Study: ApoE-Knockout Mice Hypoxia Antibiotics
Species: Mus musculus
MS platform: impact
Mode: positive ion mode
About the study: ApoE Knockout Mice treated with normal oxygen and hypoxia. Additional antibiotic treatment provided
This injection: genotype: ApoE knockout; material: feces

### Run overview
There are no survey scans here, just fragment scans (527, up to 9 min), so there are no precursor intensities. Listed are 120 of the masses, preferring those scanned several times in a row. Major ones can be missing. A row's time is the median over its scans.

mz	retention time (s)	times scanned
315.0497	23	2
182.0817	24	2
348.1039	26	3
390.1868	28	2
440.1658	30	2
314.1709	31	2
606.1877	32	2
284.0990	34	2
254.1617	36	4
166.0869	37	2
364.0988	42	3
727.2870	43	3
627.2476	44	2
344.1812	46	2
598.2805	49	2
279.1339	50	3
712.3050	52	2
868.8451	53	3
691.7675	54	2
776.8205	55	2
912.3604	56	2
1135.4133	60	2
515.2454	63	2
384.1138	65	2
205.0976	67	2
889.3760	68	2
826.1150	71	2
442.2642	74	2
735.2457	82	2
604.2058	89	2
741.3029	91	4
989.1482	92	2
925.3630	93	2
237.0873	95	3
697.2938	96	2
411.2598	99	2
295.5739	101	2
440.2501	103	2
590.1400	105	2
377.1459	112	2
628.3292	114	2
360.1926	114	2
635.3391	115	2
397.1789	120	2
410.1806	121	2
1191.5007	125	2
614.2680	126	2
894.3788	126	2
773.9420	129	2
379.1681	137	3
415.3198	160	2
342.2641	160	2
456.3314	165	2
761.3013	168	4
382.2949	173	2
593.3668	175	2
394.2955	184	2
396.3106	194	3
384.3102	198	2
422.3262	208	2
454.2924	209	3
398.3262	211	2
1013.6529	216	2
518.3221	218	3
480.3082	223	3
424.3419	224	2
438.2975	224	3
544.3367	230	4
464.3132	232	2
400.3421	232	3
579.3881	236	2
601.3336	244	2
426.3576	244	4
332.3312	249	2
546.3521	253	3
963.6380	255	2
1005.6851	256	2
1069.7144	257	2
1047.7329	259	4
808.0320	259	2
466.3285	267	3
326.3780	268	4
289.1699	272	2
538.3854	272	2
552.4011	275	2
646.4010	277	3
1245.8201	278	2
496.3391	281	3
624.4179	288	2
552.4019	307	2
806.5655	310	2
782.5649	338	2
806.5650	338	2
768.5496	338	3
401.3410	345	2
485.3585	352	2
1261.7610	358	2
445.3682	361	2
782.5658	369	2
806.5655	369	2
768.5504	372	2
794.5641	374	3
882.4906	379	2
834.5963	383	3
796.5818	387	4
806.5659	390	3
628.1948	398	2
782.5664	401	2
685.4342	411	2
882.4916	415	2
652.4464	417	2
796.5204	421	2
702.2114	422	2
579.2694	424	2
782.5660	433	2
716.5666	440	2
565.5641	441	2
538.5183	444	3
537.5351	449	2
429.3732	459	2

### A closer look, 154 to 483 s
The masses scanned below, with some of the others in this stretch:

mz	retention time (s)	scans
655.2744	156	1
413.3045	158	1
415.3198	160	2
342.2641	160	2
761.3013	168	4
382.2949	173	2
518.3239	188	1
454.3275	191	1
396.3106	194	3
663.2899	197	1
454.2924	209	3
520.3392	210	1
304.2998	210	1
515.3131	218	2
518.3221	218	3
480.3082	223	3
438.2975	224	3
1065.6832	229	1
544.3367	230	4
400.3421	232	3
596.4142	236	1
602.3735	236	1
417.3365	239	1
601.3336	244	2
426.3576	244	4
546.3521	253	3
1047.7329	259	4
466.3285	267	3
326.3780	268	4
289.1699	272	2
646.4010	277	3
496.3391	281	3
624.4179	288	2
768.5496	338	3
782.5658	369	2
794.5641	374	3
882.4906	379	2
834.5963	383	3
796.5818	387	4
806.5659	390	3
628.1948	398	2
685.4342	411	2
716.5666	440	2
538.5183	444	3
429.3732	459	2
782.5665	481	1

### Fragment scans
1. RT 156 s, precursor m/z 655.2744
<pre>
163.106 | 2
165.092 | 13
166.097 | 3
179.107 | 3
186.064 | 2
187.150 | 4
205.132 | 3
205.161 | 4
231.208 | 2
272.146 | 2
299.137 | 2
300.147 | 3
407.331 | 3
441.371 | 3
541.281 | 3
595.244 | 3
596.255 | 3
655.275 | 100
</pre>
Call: Tentative composition C36H39N4O8+. A better scan would help confirm this.

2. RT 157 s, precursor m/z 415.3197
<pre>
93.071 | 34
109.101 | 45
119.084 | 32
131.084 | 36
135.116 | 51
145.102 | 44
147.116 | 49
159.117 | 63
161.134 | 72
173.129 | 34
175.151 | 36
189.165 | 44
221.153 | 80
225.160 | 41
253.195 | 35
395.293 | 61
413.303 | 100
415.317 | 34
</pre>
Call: Fragments: 221.153 C14H21O2+, 161.134 C12H17+. Ion formula C27H43O3+; adduct and structure open.

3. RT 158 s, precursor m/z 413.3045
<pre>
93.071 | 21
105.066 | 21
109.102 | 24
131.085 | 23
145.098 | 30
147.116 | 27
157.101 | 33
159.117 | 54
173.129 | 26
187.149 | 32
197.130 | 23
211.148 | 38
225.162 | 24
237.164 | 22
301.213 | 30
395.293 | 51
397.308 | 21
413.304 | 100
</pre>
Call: Neutral losses: H2O to 395.293. Ion formula C27H41O3+; adduct and structure open. Class: Steroids and steroid derivatives. A better scan would help confirm this.

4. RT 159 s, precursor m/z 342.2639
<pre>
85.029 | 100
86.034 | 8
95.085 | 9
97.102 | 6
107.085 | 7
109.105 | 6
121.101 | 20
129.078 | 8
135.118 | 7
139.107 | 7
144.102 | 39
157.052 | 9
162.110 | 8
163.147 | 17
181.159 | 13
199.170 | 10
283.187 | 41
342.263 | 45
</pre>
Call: Ion formula C19H36NO4+; adduct and structure open. Class: Fatty Acyls.

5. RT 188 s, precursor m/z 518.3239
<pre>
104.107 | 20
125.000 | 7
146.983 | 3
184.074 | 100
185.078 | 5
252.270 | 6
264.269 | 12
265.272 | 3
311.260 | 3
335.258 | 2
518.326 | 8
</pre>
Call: Likely formula C26H48NO7P ([M+H]+, ion C26H49NO7P+). Class: Glycerophospholipids.

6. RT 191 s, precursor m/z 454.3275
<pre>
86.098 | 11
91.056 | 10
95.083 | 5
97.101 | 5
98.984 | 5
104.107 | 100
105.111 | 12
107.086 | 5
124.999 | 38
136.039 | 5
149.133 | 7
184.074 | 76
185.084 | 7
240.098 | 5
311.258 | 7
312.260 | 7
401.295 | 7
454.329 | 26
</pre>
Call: Likely the lipid LPC O-14:0 (C22H48NO6P, [M+H]+).

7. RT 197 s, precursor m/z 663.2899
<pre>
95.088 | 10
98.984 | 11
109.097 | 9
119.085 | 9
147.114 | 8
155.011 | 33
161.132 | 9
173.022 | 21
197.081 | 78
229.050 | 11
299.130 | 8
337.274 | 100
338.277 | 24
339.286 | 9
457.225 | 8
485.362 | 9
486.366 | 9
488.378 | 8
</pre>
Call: Small ions: 119.085 C9H11+. No confident formula. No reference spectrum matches.

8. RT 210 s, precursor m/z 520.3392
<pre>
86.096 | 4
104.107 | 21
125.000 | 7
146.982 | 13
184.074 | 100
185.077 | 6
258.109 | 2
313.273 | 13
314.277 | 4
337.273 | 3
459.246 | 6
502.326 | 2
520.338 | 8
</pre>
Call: Assigned product ions: 313.273 C19H37O3+, 184.074 C5H15NO4P+, 104.107 C5H14NO+. A weak lead: LPC 18:2, C26H50NO7P, [M+H]+.

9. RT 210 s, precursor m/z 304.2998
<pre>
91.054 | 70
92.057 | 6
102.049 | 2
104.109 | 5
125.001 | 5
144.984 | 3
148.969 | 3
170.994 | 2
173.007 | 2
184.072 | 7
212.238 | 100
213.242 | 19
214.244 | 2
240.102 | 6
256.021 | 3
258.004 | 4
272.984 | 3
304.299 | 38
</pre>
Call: Ion formula C21H38N+; adduct and structure open. A better scan would help confirm this.

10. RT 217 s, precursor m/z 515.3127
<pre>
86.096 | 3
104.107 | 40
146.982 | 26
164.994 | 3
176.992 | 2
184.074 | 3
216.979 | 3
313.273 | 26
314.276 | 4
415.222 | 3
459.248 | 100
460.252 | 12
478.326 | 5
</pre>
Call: Neutral losses: C4H8 to 459.248. Small ions: 104.107 C5H14NO+. Commonly read as 104.107 (choline), though other structures fit. No confident formula. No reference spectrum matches.

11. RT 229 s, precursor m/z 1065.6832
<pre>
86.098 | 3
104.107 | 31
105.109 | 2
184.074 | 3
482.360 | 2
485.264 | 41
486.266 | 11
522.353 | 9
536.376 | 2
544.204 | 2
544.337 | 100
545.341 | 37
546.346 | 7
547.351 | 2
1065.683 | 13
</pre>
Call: Ion formula C52H104N2NaO14P2+; adduct and structure open. Much of the strong signal is not assigned to this ion.

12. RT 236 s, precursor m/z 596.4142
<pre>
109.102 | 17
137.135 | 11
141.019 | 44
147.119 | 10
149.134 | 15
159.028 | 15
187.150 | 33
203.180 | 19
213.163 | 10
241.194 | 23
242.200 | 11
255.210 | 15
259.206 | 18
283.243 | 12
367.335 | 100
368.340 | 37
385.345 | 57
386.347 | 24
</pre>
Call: Assigned ions: 385.345 C27H45O+, 367.335 C27H43+. Likely formula C33H54O8 ([M+NH4]+, ion C33H58NO8+). Class: Steroids and steroid derivatives.

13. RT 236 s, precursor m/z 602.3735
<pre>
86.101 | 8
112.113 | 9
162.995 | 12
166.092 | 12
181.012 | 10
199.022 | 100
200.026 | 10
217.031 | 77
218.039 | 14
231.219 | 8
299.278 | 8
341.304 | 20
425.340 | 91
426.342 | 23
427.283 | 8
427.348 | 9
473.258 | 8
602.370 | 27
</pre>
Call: Tentative composition C33H54NaO8+. What was isolated is the M+1 isotope of that ion.

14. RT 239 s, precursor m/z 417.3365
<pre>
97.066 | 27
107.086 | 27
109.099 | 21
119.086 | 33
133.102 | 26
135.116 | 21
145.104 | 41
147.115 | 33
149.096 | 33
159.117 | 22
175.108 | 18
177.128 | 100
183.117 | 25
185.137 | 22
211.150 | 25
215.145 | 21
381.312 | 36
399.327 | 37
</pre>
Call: Neutral losses: H2O to 399.327. [M+H]+ of C27H44O3; best candidate, uncertain: 7alpha,26-dihydroxycholest-4-en-3-one, CC(CO)CCCC(C)C1CCC2C3C(O)CC4=CC(=O)CCC4(C)C3CCC12C. Class: Steroids and steroid derivatives.
Ranked candidates for C27H44O3 [M+H]+: 7alpha,26-dihydroxycholest-4-en-3-one, CC(CO)CCCC(C)C1CCC2C3C(O)CC4=CC(=O)CCC4(C)C3CCC12C (65%); not listed (35%)

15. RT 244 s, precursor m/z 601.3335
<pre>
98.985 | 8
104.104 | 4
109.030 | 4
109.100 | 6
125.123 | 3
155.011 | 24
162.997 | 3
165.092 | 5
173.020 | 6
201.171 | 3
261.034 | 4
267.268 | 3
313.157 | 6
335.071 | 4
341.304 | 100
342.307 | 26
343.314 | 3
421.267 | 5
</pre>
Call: Likely the lipid LPI 18:0 (C27H53O12P, [M+H]+).

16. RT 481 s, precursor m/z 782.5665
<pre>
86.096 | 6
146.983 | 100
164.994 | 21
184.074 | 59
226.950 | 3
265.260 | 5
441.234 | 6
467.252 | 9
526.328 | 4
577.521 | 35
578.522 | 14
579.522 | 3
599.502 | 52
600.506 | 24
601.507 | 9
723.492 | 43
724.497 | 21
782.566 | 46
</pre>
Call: Fragments: 723.492 C39H73NaO8P+, 467.252 C23H41NaO6P+, 146.983 C2H5NaO4P+, 86.096 C5H12N+. Likely formula C42H82NO8P ([M+Na]+, ion C42H82NNaO8P+).

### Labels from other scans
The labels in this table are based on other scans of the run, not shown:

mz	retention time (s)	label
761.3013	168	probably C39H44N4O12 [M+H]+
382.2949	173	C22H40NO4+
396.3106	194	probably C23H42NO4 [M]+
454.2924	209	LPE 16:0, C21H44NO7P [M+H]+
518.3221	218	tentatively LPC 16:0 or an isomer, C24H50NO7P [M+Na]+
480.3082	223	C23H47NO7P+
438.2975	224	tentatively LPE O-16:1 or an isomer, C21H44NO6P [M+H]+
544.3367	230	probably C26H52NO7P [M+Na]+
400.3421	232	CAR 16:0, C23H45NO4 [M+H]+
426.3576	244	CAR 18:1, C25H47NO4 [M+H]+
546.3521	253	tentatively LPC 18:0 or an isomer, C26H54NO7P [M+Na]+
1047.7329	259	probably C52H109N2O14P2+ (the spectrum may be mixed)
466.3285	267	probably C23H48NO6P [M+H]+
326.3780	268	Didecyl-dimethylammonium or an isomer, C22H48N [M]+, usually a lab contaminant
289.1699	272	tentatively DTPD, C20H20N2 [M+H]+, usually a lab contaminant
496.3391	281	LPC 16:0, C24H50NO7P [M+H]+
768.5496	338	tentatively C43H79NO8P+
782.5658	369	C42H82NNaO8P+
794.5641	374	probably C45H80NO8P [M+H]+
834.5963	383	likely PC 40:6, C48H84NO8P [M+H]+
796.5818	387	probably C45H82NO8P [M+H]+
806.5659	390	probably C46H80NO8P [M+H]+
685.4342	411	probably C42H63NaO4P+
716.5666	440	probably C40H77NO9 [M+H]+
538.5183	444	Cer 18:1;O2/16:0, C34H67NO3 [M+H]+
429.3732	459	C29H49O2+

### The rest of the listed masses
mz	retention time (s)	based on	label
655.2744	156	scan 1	tentatively C36H39N4O8+
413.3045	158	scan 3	probably C27H41O3+
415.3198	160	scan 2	C27H43O3+
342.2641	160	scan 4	C19H36NO4+
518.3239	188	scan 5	probably C26H48NO7P [M+H]+
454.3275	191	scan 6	likely LPC O-14:0, C22H48NO6P [M+H]+
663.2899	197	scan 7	unassigned
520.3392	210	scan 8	tentatively LPC 18:2, C26H50NO7P [M+H]+
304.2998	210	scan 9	probably C21H38N+
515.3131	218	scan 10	unassigned
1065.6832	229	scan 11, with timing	probably [2M+Na]+ of the molecule that gives 544.3367 (C26H52NO7P)
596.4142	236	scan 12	probably C33H54O8 [M+NH4]+
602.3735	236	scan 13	perhaps an isotope peak of C33H54NaO8+
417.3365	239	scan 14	tentatively 7alpha,26-dihydroxycholest-4-en-3-one, C27H44O3 [M+H]+
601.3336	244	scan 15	likely LPI 18:0, C27H53O12P [M+H]+
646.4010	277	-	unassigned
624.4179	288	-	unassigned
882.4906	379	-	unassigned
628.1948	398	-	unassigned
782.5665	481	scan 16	probably C42H82NO8P [M+Na]+

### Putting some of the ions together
- At 230 s, 2 masses probably come from one molecule, C26H52NO7P: 544.3367 [M+Na]+ and 1065.6832 [2M+Na]+.